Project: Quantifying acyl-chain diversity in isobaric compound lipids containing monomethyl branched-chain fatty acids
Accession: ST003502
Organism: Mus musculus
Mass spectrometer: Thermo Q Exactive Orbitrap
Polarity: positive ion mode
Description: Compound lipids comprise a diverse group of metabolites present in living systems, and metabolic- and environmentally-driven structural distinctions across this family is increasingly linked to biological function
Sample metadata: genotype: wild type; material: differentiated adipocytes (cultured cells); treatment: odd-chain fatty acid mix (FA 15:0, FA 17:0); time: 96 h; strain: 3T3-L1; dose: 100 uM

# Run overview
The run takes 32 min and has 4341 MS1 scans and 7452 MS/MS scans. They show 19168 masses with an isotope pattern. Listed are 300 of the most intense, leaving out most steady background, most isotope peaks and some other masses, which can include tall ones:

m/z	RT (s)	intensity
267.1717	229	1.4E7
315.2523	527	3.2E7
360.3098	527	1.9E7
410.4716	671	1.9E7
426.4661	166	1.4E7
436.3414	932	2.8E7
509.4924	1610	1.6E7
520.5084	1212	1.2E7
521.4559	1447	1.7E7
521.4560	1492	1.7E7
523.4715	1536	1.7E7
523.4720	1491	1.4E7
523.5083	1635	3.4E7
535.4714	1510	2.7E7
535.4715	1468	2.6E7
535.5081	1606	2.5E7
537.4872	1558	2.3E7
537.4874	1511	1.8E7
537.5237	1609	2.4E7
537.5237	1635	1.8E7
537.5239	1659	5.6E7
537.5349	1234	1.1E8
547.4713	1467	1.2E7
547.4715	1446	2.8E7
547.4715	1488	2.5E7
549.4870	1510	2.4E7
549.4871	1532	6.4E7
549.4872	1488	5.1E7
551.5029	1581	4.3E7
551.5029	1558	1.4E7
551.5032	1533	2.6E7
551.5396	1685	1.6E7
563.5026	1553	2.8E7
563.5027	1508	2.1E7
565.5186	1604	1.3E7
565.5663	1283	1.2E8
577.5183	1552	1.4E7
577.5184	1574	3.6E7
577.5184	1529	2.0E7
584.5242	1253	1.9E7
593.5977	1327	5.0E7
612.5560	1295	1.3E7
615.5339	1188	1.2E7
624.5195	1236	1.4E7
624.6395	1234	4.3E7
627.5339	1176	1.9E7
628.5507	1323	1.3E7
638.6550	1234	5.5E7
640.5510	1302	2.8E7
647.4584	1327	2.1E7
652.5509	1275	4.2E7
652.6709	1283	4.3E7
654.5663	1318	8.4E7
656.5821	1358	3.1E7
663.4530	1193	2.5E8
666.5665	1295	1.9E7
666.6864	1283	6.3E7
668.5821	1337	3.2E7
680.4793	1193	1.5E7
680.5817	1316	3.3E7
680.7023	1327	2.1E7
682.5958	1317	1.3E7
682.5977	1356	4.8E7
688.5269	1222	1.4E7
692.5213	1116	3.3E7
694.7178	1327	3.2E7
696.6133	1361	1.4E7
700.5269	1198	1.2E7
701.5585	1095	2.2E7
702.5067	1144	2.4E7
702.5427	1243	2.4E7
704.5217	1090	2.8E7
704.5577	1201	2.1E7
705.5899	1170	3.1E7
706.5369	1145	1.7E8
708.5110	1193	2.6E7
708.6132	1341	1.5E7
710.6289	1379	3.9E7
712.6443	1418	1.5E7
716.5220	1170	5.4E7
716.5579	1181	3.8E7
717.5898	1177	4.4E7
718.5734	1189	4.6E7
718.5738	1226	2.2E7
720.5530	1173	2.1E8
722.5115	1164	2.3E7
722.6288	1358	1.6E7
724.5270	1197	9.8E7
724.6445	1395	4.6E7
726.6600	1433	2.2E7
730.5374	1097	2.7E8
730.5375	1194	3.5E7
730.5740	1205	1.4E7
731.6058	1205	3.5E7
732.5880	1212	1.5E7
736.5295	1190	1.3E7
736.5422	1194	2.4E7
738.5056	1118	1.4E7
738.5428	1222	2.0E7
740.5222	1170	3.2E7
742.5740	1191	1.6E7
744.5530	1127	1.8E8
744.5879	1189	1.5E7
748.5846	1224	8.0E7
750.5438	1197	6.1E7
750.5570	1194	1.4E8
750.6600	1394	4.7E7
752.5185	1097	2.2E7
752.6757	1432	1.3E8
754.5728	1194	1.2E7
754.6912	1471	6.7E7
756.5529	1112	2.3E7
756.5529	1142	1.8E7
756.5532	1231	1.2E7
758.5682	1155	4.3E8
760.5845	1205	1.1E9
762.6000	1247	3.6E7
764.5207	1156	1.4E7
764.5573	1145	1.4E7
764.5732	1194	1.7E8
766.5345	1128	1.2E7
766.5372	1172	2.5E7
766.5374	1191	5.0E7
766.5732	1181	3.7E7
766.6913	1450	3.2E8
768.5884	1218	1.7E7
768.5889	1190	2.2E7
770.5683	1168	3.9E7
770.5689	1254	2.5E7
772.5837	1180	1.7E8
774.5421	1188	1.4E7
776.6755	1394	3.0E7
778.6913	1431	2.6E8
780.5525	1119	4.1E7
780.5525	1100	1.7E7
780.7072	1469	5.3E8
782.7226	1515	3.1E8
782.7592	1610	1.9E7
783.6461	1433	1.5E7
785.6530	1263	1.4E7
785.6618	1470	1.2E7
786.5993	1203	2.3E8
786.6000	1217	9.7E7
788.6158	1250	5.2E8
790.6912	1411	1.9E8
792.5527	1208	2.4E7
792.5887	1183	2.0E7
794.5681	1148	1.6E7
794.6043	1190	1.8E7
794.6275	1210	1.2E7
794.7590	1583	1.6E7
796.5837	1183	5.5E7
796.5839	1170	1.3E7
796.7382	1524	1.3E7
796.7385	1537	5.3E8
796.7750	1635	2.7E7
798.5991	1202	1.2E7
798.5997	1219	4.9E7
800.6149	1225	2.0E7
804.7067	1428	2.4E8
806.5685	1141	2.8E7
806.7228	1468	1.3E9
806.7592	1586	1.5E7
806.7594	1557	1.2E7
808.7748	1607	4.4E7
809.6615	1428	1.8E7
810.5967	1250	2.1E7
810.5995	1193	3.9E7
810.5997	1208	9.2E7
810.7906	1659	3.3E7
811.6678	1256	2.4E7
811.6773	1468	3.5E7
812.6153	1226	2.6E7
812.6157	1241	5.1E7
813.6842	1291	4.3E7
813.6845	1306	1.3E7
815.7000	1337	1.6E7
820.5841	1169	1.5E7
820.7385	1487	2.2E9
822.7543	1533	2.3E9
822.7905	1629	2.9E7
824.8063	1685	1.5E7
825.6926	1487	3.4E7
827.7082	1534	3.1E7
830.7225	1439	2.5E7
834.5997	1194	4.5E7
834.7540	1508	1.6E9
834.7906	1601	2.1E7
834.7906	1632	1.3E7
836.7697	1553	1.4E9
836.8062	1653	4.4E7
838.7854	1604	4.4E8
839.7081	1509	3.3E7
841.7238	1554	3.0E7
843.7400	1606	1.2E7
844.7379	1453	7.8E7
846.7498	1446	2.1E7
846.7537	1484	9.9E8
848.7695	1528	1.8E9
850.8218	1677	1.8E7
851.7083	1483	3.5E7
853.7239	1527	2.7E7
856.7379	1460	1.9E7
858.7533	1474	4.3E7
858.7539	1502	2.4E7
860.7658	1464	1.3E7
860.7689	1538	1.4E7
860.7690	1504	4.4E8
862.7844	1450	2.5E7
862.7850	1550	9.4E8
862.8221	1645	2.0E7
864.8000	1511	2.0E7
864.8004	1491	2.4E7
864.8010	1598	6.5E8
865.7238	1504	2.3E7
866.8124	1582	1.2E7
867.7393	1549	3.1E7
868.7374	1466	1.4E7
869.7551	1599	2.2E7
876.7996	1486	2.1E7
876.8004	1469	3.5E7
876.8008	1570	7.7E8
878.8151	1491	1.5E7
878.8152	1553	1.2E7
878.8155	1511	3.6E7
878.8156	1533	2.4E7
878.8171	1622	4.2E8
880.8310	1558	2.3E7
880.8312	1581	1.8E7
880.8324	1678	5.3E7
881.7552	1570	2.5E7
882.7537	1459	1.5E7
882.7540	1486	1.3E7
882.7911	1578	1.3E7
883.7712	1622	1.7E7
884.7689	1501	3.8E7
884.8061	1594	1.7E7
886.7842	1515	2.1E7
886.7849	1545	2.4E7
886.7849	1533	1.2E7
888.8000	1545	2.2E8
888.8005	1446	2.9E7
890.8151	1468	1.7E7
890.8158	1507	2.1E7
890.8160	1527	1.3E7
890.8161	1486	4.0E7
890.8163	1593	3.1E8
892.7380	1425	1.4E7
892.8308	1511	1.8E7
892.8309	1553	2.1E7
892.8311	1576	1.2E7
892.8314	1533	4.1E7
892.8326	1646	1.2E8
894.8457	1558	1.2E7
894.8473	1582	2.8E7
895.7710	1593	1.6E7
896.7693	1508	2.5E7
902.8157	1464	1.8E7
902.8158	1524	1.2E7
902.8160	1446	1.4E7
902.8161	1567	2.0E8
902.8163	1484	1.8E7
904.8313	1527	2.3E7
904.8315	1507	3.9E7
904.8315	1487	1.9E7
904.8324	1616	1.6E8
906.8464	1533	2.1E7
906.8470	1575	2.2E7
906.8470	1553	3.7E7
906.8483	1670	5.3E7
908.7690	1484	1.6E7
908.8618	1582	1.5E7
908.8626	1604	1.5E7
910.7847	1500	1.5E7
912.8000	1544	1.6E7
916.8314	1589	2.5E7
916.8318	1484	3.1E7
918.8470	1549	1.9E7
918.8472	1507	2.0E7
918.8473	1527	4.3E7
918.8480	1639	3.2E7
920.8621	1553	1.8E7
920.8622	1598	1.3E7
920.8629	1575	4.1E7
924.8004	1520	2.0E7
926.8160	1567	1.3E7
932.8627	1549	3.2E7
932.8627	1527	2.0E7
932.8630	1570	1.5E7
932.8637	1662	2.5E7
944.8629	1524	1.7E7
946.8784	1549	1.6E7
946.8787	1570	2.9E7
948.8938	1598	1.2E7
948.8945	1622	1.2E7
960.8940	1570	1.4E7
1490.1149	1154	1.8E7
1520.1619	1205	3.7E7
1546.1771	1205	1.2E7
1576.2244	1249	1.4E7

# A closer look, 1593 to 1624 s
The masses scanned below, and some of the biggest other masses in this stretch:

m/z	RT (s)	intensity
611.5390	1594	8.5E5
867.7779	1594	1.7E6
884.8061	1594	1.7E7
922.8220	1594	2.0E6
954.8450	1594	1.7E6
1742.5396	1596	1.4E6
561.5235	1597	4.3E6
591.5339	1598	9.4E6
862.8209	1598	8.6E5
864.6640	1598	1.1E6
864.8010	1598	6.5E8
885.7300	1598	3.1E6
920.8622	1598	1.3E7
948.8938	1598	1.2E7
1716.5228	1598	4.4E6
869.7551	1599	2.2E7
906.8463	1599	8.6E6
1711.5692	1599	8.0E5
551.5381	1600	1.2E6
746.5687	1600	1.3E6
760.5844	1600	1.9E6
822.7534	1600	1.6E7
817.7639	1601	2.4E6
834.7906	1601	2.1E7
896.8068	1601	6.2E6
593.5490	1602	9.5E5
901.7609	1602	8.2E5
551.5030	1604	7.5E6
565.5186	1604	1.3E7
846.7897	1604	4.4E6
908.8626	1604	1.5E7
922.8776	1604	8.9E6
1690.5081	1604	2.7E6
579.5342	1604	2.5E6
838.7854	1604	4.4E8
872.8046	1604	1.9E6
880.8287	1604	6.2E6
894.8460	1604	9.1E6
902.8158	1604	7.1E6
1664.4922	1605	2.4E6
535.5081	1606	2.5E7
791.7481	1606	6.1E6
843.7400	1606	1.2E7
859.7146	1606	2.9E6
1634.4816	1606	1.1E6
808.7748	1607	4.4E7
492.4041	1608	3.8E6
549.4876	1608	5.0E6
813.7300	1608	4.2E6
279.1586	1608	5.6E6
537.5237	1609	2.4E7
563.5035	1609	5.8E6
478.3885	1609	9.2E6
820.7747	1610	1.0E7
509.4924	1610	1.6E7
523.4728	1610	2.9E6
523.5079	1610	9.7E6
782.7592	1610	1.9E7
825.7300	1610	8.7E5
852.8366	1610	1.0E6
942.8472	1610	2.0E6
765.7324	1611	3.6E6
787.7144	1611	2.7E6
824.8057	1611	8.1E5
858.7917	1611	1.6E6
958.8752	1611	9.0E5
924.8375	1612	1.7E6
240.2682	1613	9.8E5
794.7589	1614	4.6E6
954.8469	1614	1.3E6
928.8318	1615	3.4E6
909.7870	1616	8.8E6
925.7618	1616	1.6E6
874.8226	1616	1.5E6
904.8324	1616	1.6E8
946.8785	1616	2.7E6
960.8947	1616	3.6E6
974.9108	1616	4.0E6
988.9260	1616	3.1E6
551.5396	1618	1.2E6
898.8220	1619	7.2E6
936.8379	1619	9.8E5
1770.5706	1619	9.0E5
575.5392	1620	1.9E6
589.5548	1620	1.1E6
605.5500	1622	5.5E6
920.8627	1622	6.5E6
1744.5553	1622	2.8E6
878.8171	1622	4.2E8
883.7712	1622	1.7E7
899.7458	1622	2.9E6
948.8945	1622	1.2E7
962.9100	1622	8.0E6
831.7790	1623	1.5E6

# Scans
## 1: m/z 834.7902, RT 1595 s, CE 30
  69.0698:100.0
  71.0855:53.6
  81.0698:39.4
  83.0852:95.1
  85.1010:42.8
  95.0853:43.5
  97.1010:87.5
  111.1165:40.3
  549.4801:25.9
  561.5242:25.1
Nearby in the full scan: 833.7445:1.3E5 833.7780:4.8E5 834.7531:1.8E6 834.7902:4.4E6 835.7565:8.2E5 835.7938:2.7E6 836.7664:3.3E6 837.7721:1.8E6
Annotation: Ion C53H104NO5+, likely [M+NH4]+ of C53H100O5; structure open. Confidence 0.95.
Assigned peaks: 69.0698: C5H9+; 71.0855: C5H11+; 81.0698: C6H9+; 83.0852: C6H11+; 85.1010: C6H13+; 95.0853: C7H11+; 97.1010: C7H13+; 111.1165: C8H15+; 561.5242: C37H69O3+

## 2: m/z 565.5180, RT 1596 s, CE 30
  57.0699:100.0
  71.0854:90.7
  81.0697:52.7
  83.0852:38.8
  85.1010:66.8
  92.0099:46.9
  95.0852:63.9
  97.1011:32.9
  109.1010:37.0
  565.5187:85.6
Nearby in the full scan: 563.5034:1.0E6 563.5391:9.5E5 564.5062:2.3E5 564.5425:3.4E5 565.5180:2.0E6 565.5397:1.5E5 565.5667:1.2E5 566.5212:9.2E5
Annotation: The ion is C36H69O4+. Confidence 0.93. Likely class: Glycerolipids.
Assigned peaks: 57.0699: C4H9+; 71.0854: C5H11+; 81.0697: C6H9+; 83.0852: C6H11+; 85.1010: C6H13+; 95.0852: C7H11+; 97.1011: C7H13+; 109.1010: C8H13+; 565.5187: precursor

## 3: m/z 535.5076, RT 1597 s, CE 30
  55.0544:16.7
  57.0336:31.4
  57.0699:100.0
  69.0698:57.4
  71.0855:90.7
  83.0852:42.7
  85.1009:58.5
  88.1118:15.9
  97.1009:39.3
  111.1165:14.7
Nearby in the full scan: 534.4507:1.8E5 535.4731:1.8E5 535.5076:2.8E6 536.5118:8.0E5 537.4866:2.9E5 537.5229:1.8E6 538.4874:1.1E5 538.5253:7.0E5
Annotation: Fragments with one fitting formula: 111.1165 C8H15+, 97.1009 C7H13+, 88.1118 C5H14N+, 85.1009 C6H13+, 83.0852 C6H11+, 71.0855 C5H11+, 69.0698 C5H9+, 57.0699 C4H9+, 57.0336 C3H5O+, 55.0544 C4H7+. No confident formula. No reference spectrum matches.

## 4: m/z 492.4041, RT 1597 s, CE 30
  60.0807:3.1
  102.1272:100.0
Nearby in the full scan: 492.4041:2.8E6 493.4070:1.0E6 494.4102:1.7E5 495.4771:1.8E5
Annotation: Ion formula probably C30H54NO4+. Confidence 0.81.

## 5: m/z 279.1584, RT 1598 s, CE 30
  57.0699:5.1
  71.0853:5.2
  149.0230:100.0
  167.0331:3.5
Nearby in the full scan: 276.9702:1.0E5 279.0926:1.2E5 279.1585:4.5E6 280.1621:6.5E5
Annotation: [M+H]+ of C16H22O4; best candidate, uncertain: MEHP, CCCCC(CC)COC(=O)c1ccccc1C(=O)O. Confidence 0.66.
Assigned peaks: 57.0699: C4H9+; 71.0853: C5H11+; 149.0230: C8H5O3+ (C8H18O lost)
Chance of each structure for C16H22O4 [M+H]+: MEHP, CCCCC(CC)COC(=O)c1ccccc1C(=O)O: 0.66; Octyl hydrogen phthalate, CCCCCCCCOC(=O)c1ccccc1C(=O)O: 0.04; other: 0.30

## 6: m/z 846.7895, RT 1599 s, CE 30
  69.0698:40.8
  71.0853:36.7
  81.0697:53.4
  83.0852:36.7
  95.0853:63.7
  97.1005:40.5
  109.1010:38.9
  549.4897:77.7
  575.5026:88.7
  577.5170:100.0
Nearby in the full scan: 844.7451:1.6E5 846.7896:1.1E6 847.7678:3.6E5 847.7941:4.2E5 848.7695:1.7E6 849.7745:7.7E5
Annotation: The ion is C54H104NO5+. Another ion of the same compound would help confirm this. Confidence 0.98.
Assigned peaks: 69.0698: C5H9+; 71.0853: C5H11+; 81.0697: C6H9+; 83.0852: C6H11+; 95.0853: C7H11+; 97.1005: C7H13+; 109.1010: C8H13+; 575.5026: C37H67O4+; 577.5170: C37H69O4+

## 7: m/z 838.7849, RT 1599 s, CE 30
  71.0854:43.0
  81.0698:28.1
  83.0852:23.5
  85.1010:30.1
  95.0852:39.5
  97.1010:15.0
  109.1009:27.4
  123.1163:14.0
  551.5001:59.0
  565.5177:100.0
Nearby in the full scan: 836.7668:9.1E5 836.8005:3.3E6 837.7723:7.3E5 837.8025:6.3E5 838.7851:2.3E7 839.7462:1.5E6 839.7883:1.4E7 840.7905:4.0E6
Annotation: Lipid: TG 49:0 (C52H100O6, [M+NH4]+).
Assigned peaks: 71.0854: C5H11+; 81.0698: C6H9+; 83.0852: C6H11+; 85.1010: C6H13+; 95.0852: C7H11+; 97.1010: C7H13+; 109.1009: C8H13+; 123.1163: C9H15+; 565.5177: C36H69O4+

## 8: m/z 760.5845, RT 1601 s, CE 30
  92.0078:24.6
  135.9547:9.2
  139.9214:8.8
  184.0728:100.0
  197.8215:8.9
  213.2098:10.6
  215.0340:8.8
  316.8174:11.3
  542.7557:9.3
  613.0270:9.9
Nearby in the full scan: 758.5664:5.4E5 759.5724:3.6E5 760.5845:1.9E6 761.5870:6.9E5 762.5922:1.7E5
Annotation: phosphatidylcholine; PC 34:1; C42H82NO8P; [M+H]+.
Assigned peaks: 184.0728: C5H15NO4P+; 215.0340: C12H7O4+

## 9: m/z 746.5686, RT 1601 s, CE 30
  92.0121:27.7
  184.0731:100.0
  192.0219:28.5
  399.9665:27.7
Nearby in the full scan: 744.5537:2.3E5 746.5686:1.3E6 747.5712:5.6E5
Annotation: Likely the lipid PC 33:1 (C41H80NO8P, [M+H]+). Confidence 0.81.
Assigned peaks: 184.0731: C5H15NO4P+

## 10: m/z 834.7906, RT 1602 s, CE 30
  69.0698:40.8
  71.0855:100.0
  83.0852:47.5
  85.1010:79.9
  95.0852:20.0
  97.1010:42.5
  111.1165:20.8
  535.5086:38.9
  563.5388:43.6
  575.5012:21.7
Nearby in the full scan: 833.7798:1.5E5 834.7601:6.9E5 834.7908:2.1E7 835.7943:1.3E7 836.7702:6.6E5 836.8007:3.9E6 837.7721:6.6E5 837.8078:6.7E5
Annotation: Ion C53H104NO5+, likely [M+NH4]+ of C53H100O5; structure open. Confidence 0.98.
Assigned peaks: 69.0698: C5H9+; 71.0855: C5H11+; 83.0852: C6H11+; 85.1010: C6H13+; 95.0852: C7H11+; 97.1010: C7H13+; 111.1165: C8H15+; 535.5086: C35H67O3+; 563.5388: C37H71O3+

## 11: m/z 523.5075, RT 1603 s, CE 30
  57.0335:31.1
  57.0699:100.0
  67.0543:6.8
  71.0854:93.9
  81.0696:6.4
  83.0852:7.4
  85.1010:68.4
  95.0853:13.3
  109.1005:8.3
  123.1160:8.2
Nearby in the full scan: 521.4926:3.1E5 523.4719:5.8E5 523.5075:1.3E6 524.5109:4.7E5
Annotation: Ion formula probably C34H67O3+. Confidence 0.62.
Assigned peaks: 57.0335: C3H5O+; 57.0699: C4H9+; 67.0543: C5H7+; 71.0854: C5H11+; 81.0696: C6H9+; 83.0852: C6H11+; 85.1010: C6H13+; 95.0853: C7H11+; 109.1005: C8H13+; 123.1160: C9H15+

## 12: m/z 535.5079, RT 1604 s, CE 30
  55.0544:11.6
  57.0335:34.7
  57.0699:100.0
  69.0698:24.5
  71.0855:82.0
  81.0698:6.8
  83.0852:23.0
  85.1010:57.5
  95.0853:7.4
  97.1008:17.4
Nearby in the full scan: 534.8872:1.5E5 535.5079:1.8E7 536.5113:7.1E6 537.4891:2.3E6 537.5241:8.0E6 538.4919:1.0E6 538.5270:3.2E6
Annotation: Formula only (level 4): ion C35H67O3+; adduct uncertain.
Assigned peaks: 55.0544: C4H7+; 57.0335: C3H5O+; 57.0699: C4H9+; 69.0698: C5H9+; 71.0855: C5H11+; 81.0698: C6H9+; 83.0852: C6H11+; 85.1010: C6H13+; 95.0853: C7H11+; 97.1008: C7H13+

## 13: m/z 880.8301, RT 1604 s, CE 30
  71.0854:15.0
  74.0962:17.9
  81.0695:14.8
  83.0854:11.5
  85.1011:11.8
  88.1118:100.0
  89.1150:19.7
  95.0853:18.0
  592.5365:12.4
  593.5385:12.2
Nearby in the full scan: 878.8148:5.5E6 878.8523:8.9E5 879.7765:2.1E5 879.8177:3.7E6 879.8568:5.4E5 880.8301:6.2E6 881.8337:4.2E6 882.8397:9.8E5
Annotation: The ion is C55H110NO6+. Confidence 0.99.
Assigned peaks: 71.0854: C5H11+; 81.0695: C6H9+; 83.0854: C6H11+; 85.1011: C6H13+; 95.0853: C7H11+

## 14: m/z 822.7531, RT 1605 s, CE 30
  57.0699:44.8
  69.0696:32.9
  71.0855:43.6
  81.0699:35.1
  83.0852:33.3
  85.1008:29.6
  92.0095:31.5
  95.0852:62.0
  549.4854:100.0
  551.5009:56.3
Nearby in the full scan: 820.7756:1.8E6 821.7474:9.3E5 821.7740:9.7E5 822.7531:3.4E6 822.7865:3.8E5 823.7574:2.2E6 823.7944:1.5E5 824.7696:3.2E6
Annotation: Lipid: TG 48:1 (C51H96O6, [M+NH4]+).
Assigned peaks: 57.0699: C4H9+; 69.0696: C5H9+; 71.0855: C5H11+; 81.0699: C6H9+; 83.0852: C6H11+; 85.1008: C6H13+; 95.0852: C7H11+; 549.4854: C35H65O4+; 551.5009: C35H67O4+

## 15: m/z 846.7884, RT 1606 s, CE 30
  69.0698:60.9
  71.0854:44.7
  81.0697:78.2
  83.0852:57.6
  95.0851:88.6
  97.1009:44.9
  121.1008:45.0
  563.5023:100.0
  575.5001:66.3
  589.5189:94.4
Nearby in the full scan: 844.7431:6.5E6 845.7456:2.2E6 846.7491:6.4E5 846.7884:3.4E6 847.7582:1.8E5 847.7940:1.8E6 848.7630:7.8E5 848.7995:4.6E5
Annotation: The ion is C54H104NO5+. Another ion of the same compound would help confirm this. Confidence 0.98.
Assigned peaks: 69.0698: C5H9+; 71.0854: C5H11+; 81.0697: C6H9+; 83.0852: C6H11+; 95.0851: C7H11+; 97.1009: C7H13+; 121.1008: C9H13+; 563.5023: C36H67O4+; 575.5001: C37H67O4+; 589.5189: C38H69O4+

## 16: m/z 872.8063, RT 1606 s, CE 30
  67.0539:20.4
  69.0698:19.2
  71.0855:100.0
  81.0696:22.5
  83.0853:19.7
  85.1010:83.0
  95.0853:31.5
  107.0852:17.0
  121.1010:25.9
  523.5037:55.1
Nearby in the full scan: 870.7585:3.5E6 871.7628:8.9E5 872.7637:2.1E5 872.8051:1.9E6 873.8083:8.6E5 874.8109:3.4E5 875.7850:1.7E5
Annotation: Ion formula probably C56H106NO5+. Another ion of the same compound would help confirm this. Confidence 0.73.
Assigned peaks: 67.0539: C5H7+; 69.0698: C5H9+; 71.0855: C5H11+; 81.0696: C6H9+; 83.0853: C6H11+; 85.1010: C6H13+; 95.0853: C7H11+; 107.0852: C8H11+; 121.1010: C9H13+

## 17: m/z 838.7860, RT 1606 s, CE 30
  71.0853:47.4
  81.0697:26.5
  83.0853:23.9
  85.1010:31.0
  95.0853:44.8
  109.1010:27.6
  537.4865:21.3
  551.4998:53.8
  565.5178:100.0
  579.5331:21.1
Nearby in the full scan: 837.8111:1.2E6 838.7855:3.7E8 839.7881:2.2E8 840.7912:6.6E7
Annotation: Lipid: TG 49:0 (C52H100O6, [M+NH4]+).
Assigned peaks: 71.0853: C5H11+; 81.0697: C6H9+; 83.0853: C6H11+; 85.1010: C6H13+; 95.0853: C7H11+; 109.1010: C8H13+; 537.4865: C34H65O4+; 565.5178: C36H69O4+; 579.5331: C37H71O4+

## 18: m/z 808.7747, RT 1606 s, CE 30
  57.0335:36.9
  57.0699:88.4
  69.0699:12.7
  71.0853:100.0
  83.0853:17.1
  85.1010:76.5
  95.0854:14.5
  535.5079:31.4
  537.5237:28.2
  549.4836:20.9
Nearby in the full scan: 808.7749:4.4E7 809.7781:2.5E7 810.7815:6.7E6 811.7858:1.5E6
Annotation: Ion C51H102NO5+, likely [M+NH4]+ of C51H98O5; structure open. Confidence 0.98.
Assigned peaks: 57.0335: C3H5O+; 57.0699: C4H9+; 69.0699: C5H9+; 71.0853: C5H11+; 83.0853: C6H11+; 85.1010: C6H13+; 95.0854: C7H11+; 535.5079: C35H67O3+; 537.5237: C35H69O3+

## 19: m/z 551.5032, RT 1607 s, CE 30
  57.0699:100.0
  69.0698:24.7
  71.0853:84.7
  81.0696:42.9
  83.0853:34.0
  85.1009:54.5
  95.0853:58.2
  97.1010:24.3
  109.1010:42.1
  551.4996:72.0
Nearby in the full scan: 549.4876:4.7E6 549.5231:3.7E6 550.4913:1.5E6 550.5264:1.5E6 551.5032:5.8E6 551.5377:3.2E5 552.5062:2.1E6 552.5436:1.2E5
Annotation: The ion is C35H67O4+. Confidence 1.00.
Assigned peaks: 57.0699: C4H9+; 69.0698: C5H9+; 71.0853: C5H11+; 81.0696: C6H9+; 83.0853: C6H11+; 85.1009: C6H13+; 95.0853: C7H11+; 97.1010: C7H13+; 109.1010: C8H13+; 551.4996: precursor

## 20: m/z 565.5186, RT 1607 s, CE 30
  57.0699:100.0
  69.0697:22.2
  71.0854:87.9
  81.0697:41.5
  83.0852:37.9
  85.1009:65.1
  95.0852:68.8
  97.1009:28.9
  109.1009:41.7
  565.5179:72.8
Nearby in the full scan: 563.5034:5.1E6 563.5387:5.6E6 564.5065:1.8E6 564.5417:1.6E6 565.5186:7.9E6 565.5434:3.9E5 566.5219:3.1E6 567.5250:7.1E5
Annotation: Appears at about the same time as scan 7, which has this ion among its fragments, so it may be a piece broken off in the ion source. Going by this scan only: The ion is C36H69O4+. Confidence 0.93.
Assigned peaks: 57.0699: C4H9+; 69.0697: C5H9+; 71.0854: C5H11+; 81.0697: C6H9+; 83.0852: C6H11+; 85.1009: C6H13+; 95.0852: C7H11+; 97.1009: C7H13+; 109.1009: C8H13+; 565.5179: precursor

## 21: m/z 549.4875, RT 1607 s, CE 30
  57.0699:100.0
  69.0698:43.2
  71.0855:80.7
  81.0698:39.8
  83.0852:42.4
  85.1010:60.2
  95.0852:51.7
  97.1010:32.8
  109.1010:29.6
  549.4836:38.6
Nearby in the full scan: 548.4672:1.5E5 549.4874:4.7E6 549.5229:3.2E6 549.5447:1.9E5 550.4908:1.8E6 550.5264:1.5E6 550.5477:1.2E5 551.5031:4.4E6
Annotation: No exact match. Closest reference: DG 34:1 ([M+H-H2O]+ 577.5190), shifted by -28.0313 (-C2H4). 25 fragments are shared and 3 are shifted. Ion formula C35H65O4+.
Assigned peaks: 57.0699: C4H9+; 69.0698: C5H9+; 71.0855: C5H11+; 81.0698: C6H9+; 83.0852: C6H11+; 85.1010: C6H13+; 95.0852: C7H11+; 97.1010: C7H13+; 109.1010: C8H13+; 549.4836: precursor

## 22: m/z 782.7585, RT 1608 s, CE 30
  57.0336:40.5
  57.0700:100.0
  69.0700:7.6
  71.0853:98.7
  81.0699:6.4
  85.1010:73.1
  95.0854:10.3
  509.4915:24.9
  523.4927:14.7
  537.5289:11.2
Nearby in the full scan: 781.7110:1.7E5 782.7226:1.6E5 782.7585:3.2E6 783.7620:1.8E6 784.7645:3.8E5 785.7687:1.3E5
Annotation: Ion C49H100NO5+, likely [M+NH4]+ of C49H96O5; structure open. Confidence 0.98. Likely class: Glycerolipids.
Assigned peaks: 57.0336: C3H5O+; 57.0700: C4H9+; 69.0700: C5H9+; 71.0853: C5H11+; 81.0699: C6H9+; 85.1010: C6H13+; 95.0854: C7H11+; 509.4915: C33H65O3+

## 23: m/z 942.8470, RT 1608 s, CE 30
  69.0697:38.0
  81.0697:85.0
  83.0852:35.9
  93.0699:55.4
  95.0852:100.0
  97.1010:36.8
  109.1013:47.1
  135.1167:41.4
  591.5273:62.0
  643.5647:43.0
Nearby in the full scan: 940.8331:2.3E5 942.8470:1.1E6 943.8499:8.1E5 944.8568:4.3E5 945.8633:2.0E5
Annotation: Ion formula probably C60H112NO6+.
Assigned peaks: 69.0697: C5H9+; 81.0697: C6H9+; 83.0852: C6H11+; 93.0699: C7H9+; 95.0852: C7H11+; 97.1010: C7H13+; 109.1013: C8H13+; 135.1167: C10H15+; 643.5647: C42H75O4+

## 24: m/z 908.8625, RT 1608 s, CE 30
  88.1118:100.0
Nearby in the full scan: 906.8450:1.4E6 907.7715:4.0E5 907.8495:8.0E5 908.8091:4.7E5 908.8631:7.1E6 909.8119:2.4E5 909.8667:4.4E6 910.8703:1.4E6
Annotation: The ion is C57H114NO6+. Confidence 0.97.

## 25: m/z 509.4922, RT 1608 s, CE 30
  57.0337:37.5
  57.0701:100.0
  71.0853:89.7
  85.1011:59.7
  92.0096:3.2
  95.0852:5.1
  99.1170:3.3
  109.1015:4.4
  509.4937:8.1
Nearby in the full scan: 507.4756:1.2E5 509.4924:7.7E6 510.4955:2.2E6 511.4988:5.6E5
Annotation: Appears at about the same time as scan 22, which has this ion among its fragments, so it may be a piece formed before the scan. Without that clue: Ion formula probably C33H65O3+. Confidence 0.80.
Assigned peaks: 57.0337: C3H5O+; 57.0701: C4H9+; 71.0853: C5H11+; 85.1011: C6H13+; 95.0852: C7H11+; 109.1015: C8H13+; 509.4937: precursor

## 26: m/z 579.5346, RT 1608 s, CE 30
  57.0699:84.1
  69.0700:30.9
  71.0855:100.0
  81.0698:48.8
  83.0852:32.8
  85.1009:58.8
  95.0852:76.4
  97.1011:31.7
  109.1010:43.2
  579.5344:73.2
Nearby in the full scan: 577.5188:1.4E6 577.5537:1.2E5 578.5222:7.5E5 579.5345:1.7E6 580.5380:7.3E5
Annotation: The ion is C37H71O4+. Confidence 1.00.
Assigned peaks: 57.0699: C4H9+; 69.0700: C5H9+; 71.0855: C5H11+; 81.0698: C6H9+; 83.0852: C6H11+; 85.1009: C6H13+; 95.0852: C7H11+; 97.1011: C7H13+; 109.1010: C8H13+; 579.5344: precursor

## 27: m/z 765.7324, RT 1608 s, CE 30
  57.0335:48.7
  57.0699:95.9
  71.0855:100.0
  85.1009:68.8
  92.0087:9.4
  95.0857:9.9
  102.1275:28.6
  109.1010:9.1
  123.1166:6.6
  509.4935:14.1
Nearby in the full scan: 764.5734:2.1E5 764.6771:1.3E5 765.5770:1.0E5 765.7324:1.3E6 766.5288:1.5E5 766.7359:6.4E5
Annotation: Elutes with scan 22, and together they fit one molecule, C49H96O5, as [M+NH4]+ there and [M+H]+ here. The ion is then C49H97O5+.
Assigned peaks: 57.0335: C3H5O+; 57.0699: C4H9+; 71.0855: C5H11+; 85.1009: C6H13+; 95.0857: C7H11+; 109.1010: C8H13+; 123.1166: C9H15+

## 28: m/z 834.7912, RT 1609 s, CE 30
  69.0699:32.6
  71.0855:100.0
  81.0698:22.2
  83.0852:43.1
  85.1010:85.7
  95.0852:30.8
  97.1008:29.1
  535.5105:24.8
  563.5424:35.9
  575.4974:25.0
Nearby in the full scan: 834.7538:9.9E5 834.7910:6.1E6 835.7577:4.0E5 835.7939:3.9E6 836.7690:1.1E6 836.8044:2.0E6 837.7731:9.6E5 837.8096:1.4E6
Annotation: Ion C53H104NO5+, likely [M+NH4]+ of C53H100O5; structure open. Confidence 0.97. Likely class: Glycerolipids.
Assigned peaks: 69.0699: C5H9+; 71.0855: C5H11+; 81.0698: C6H9+; 83.0852: C6H11+; 85.1010: C6H13+; 95.0852: C7H11+; 97.1008: C7H13+

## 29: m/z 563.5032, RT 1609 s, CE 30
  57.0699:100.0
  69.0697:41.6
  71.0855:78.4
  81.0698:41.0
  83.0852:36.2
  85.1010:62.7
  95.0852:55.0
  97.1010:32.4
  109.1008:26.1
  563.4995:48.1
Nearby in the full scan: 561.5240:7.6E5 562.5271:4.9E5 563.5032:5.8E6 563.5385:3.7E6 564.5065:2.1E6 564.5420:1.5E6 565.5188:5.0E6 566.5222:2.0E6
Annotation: The ion is C36H67O4+. Confidence 0.99.
Assigned peaks: 57.0699: C4H9+; 69.0697: C5H9+; 71.0855: C5H11+; 81.0698: C6H9+; 83.0852: C6H11+; 85.1010: C6H13+; 95.0852: C7H11+; 97.1010: C7H13+; 109.1008: C8H13+; 563.4995: precursor

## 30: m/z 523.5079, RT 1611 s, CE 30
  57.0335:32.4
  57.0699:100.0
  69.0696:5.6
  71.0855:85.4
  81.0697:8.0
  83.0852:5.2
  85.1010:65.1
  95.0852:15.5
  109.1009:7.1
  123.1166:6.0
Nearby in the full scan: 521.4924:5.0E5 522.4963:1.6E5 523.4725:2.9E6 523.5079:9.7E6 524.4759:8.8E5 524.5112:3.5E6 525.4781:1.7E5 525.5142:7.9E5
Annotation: Ion formula probably C34H67O3+. Confidence 0.62.
Assigned peaks: 57.0335: C3H5O+; 57.0699: C4H9+; 69.0696: C5H9+; 71.0855: C5H11+; 81.0697: C6H9+; 83.0852: C6H11+; 85.1010: C6H13+; 95.0852: C7H11+; 109.1009: C8H13+; 123.1166: C9H15+

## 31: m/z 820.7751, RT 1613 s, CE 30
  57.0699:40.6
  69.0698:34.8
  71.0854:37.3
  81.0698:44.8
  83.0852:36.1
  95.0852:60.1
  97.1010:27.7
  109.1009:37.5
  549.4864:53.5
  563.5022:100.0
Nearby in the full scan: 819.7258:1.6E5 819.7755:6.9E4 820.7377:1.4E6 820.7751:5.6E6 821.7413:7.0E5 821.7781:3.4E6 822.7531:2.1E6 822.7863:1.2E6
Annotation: Ion formula probably C52H102NO5+. Confidence 0.52.
Assigned peaks: 57.0699: C4H9+; 69.0698: C5H9+; 71.0854: C5H11+; 81.0698: C6H9+; 83.0852: C6H11+; 95.0852: C7H11+; 97.1010: C7H13+; 109.1009: C8H13+; 549.4864: C35H65O4+; 563.5022: C36H67O4+

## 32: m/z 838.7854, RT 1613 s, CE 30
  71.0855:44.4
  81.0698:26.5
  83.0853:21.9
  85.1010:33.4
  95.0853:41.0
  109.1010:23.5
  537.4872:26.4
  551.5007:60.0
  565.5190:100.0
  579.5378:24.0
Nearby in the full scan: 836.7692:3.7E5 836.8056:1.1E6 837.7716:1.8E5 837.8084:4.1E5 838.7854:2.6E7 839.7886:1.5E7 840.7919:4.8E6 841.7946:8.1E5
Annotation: Lipid: TG 49:0 (C52H100O6, [M+NH4]+).
Assigned peaks: 71.0855: C5H11+; 81.0698: C6H9+; 83.0853: C6H11+; 85.1010: C6H13+; 95.0853: C7H11+; 109.1010: C8H13+; 537.4872: C34H65O4+; 551.5007: C35H67O4+; 565.5190: C36H69O4+

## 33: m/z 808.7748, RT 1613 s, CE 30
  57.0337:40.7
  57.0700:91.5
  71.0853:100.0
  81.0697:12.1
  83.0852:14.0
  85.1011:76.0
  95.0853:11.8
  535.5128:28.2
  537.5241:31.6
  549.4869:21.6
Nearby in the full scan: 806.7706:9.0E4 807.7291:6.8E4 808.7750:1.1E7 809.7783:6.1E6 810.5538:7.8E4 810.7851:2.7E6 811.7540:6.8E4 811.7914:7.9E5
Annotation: Ion C51H102NO5+, likely [M+NH4]+ of C51H98O5; structure open. Confidence 0.98.
Assigned peaks: 57.0337: C3H5O+; 57.0700: C4H9+; 71.0853: C5H11+; 81.0697: C6H9+; 83.0852: C6H11+; 85.1011: C6H13+; 95.0853: C7H11+; 537.5241: C35H69O3+

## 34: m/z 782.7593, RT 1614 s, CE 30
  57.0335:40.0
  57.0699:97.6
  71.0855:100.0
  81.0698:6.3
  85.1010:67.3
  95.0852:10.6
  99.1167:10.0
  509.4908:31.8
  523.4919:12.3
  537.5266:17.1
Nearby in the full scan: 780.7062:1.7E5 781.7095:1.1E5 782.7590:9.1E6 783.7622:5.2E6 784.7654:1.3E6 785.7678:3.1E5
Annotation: Ion C49H100NO5+, likely [M+NH4]+ of C49H96O5; structure open. Confidence 0.94.
Assigned peaks: 57.0335: C3H5O+; 57.0699: C4H9+; 71.0855: C5H11+; 81.0698: C6H9+; 85.1010: C6H13+; 95.0852: C7H11+; 99.1167: C7H15+; 509.4908: C33H65O3+

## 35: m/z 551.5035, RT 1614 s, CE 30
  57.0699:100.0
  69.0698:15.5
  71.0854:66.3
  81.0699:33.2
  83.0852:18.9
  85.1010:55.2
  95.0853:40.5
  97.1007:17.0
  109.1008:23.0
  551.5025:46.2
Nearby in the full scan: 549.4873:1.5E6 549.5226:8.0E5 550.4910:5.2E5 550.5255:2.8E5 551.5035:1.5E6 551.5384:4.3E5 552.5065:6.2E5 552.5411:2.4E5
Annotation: The ion is C35H67O4+. Confidence 1.00.
Assigned peaks: 57.0699: C4H9+; 69.0698: C5H9+; 71.0854: C5H11+; 81.0699: C6H9+; 83.0852: C6H11+; 85.1010: C6H13+; 95.0853: C7H11+; 97.1007: C7H13+; 109.1008: C8H13+; 551.5025: precursor

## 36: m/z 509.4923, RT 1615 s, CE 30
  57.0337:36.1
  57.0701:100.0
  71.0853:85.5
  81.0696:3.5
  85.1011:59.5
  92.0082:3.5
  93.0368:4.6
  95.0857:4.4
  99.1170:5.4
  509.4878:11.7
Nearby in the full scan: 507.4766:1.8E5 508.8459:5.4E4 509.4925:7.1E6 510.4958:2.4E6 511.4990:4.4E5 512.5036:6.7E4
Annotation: Comes out with scan 22, whose fragments include this mass, so it may be a piece broken off in the ion source. Going by this scan only: Ion formula probably C33H65O3+. Confidence 0.80.
Assigned peaks: 57.0337: C3H5O+; 57.0701: C4H9+; 71.0853: C5H11+; 85.1011: C6H13+; 95.0857: C7H11+; 99.1170: C7H15+; 509.4878: precursor

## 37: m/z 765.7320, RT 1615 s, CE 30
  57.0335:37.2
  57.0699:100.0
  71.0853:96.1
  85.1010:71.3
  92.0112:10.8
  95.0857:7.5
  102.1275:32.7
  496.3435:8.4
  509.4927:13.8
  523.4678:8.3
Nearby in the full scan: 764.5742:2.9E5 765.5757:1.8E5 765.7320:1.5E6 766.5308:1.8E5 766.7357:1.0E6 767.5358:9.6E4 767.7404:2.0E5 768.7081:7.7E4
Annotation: Elutes with scan 22, and the two masses fit one molecule, C49H96O5, as [M+NH4]+ there and [M+H]+ here. So this ion is probably C49H97O5+.
Assigned peaks: 57.0335: C3H5O+; 57.0699: C4H9+; 71.0853: C5H11+; 85.1010: C6H13+; 95.0857: C7H11+; 509.4927: C33H65O3+

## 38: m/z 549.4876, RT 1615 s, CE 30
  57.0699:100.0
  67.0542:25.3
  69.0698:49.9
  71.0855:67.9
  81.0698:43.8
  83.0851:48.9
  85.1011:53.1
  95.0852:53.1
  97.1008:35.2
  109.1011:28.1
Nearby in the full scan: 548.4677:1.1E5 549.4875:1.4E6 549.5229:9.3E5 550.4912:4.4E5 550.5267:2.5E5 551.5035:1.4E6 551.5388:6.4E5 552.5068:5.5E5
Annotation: The ion is C35H65O4+. Confidence 1.00.
Assigned peaks: 57.0699: C4H9+; 67.0542: C5H7+; 69.0698: C5H9+; 71.0855: C5H11+; 81.0698: C6H9+; 83.0851: C6H11+; 85.1011: C6H13+; 95.0852: C7H11+; 97.1008: C7H13+; 109.1011: C8H13+

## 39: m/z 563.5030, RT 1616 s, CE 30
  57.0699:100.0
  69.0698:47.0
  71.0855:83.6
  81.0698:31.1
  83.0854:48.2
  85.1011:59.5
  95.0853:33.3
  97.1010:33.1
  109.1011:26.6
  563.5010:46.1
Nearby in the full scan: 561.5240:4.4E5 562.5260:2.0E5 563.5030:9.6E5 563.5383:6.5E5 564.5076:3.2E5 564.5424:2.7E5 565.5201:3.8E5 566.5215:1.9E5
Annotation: The ion is C36H67O4+. Confidence 0.99. Likely class: Glycerolipids.
Assigned peaks: 57.0699: C4H9+; 69.0698: C5H9+; 71.0855: C5H11+; 81.0698: C6H9+; 83.0854: C6H11+; 85.1011: C6H13+; 95.0853: C7H11+; 97.1010: C7H13+; 109.1011: C8H13+; 563.5010: precursor

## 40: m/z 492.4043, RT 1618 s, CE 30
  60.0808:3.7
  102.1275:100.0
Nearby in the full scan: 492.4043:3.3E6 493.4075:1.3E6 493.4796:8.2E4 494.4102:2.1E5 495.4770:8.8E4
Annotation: Ion formula probably C30H54NO4+. Confidence 0.81.

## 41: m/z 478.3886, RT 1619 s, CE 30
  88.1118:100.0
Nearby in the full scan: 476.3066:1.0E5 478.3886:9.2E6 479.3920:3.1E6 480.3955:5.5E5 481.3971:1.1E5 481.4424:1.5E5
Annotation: Ion formula probably C29H52NO4+. This scan alone may not settle the call. Confidence 0.79.
Assigned peaks: 88.1118: C5H14N+

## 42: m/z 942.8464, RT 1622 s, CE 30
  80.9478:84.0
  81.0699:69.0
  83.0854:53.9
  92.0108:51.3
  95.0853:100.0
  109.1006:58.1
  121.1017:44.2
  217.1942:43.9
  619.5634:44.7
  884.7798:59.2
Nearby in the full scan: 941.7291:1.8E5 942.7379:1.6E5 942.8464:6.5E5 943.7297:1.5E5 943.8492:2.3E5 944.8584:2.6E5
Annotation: Ion C60H112NO6+, likely [M+NH4]+ of C60H108O6; structure open. Confidence 1.00.
Assigned peaks: 81.0699: C6H9+; 83.0854: C6H11+; 95.0853: C7H11+; 109.1006: C8H13+; 121.1017: C9H13+; 217.1942: C16H25+; 619.5634: C40H75O4+; 884.7798: C57H104O6+•

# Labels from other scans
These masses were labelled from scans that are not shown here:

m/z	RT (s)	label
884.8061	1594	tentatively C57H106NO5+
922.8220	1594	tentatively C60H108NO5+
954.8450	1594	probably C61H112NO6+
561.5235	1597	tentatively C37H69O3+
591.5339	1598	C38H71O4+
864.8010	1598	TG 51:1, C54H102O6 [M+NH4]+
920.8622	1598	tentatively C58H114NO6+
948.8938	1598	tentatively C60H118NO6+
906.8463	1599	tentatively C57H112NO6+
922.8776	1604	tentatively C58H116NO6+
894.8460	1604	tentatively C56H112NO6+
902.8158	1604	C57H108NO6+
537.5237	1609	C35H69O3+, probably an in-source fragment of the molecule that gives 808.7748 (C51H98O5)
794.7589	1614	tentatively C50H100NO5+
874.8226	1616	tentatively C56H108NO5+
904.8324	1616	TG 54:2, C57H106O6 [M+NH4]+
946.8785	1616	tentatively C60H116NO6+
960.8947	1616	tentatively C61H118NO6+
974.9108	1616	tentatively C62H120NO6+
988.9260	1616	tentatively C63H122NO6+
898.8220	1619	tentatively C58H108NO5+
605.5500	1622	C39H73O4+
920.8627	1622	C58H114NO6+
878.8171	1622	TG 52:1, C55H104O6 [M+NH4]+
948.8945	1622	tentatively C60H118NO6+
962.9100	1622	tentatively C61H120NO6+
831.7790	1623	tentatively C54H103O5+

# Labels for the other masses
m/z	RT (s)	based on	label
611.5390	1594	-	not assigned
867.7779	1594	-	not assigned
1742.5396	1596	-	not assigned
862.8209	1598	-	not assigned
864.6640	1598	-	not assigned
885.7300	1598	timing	probably [M+K]+ of the molecule that gives 864.8010 (TG 51:1)
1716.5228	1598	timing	probably [2M+Na]+ of the molecule that gives 864.8010 (TG 51:1)
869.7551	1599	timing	probably [M+Na]+ of the molecule that gives 864.8010 (TG 51:1)
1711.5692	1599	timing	probably [2M+NH4]+ of the molecule that gives 864.8010 (TG 51:1)
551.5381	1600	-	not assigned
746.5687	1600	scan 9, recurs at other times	likely PC 33:1, C41H80NO8P [M+H]+ (perhaps background, or a peak's tail)
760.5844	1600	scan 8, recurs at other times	PC 34:1, C42H82NO8P [M+H]+ (perhaps background, or a peak's tail)
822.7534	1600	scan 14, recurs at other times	TG 48:1, C51H96O6 [M+NH4]+ (perhaps background, or a peak's tail)
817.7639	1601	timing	probably [M+H]+ of the molecule that gives 834.7906 (C53H100O5)
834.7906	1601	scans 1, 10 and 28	probably C53H100O5 [M+NH4]+
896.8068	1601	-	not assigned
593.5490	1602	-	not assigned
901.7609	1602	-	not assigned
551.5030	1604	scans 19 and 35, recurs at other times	C35H67O4+ (perhaps background, or a peak's tail)
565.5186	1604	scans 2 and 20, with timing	C36H69O4+, probably an in-source fragment of the molecule that gives 838.7854 (TG 49:0)
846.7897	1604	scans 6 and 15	probably C54H104NO5+
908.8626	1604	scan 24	C57H114NO6+
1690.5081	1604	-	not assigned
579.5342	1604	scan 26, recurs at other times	C37H71O4+ (perhaps background, or a peak's tail)
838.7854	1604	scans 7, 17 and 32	TG 49:0, C52H100O6 [M+NH4]+
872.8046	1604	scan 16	tentatively C56H106NO5+
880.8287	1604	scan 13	C55H110NO6+
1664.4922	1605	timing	probably [2M+Na]+ of the molecule that gives 838.7854 (TG 49:0)
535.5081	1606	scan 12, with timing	C35H67O3+, probably an in-source fragment of the molecule that gives 808.7748 (C51H98O5)
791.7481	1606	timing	probably [M+H]+ of the molecule that gives 808.7748 (C51H98O5)
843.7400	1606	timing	probably [M+Na]+ of the molecule that gives 838.7854 (TG 49:0)
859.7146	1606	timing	probably [M+K]+ of the molecule that gives 838.7854 (TG 49:0)
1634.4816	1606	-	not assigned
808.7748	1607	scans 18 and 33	probably C51H98O5 [M+NH4]+
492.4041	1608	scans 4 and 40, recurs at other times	tentatively C30H54NO4+ (perhaps background, or a peak's tail)
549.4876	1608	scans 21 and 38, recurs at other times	C35H65O4+ (perhaps background, or a peak's tail)
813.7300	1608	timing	probably [M+Na]+ of the molecule that gives 808.7748 (C51H98O5)
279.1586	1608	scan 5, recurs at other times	tentatively MEHP, C16H22O4 [M+H]+, usually a lab contaminant (perhaps background, or a peak's tail)
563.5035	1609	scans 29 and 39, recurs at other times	C36H67O4+ (perhaps background, or a peak's tail)
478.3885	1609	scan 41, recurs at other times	tentatively C29H52NO4+ (perhaps background, or a peak's tail)
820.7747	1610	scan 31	tentatively C52H102NO5+
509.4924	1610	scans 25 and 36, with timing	C33H65O3+, probably an in-source fragment of the molecule that gives 782.7592 (C49H96O5)
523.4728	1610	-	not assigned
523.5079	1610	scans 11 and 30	tentatively C34H67O3+
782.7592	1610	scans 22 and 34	probably C49H96O5 [M+NH4]+
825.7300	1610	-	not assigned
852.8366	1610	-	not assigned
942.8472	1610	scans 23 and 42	probably C60H108O6 [M+NH4]+
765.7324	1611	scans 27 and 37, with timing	probably [M+H]+ of the molecule that gives 782.7592 (C49H96O5)
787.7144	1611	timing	probably [M+Na]+ of the molecule that gives 782.7592 (C49H96O5)
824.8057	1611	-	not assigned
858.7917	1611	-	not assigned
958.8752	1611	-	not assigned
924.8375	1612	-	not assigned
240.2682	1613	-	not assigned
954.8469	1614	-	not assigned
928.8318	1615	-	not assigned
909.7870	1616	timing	probably [M+Na]+ of the molecule that gives 904.8324 (TG 54:2)
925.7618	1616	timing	probably [M+K]+ of the molecule that gives 904.8324 (TG 54:2)
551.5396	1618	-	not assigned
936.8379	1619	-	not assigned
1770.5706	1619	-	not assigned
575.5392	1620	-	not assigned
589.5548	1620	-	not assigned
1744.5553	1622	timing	probably [2M+Na]+ of the molecule that gives 878.8171 (TG 52:1)
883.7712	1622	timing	probably [M+Na]+ of the molecule that gives 878.8171 (TG 52:1)
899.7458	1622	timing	probably [M+K]+ of the molecule that gives 878.8171 (TG 52:1)

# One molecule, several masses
- At 1598 s, 5 masses probably come from one molecule, TG 51:1 (C54H102O6): 864.8010 [M+NH4]+, 869.7551 [M+Na]+, 885.7300 [M+K]+, 1716.5228 [2M+Na]+ and 1711.5692 [2M+NH4]+.
- At 1601 s, 2 masses probably come from one molecule, C53H100O5: 834.7906 [M+NH4]+ and 817.7639 [M+H]+.
- At 1604 s, 5 masses probably come from one molecule, TG 49:0 (C52H100O6): 838.7854 [M+NH4]+, 843.7400 [M+Na]+, 859.7146 [M+K]+, 1664.4922 [2M+Na]+ and 565.5186 fragment.
- At 1607 s, 5 masses probably come from one molecule, C51H98O5: 808.7748 [M+NH4]+, 791.7481 [M+H]+, 813.7300 [M+Na]+, 535.5081 fragment and 537.5237 fragment.
- At 1610 s, 4 masses probably come from one molecule, C49H96O5: 782.7592 [M+NH4]+, 765.7324 [M+H]+, 787.7144 [M+Na]+ and 509.4924 fragment.
- At 1616 s, 3 masses probably come from one molecule, TG 54:2 (C57H106O6): 904.8324 [M+NH4]+, 909.7870 [M+Na]+ and 925.7618 [M+K]+.
- At 1622 s, 4 masses probably come from one molecule, TG 52:1 (C55H104O6): 878.8171 [M+NH4]+, 883.7712 [M+Na]+, 899.7458 [M+K]+ and 1744.5553 [2M+Na]+.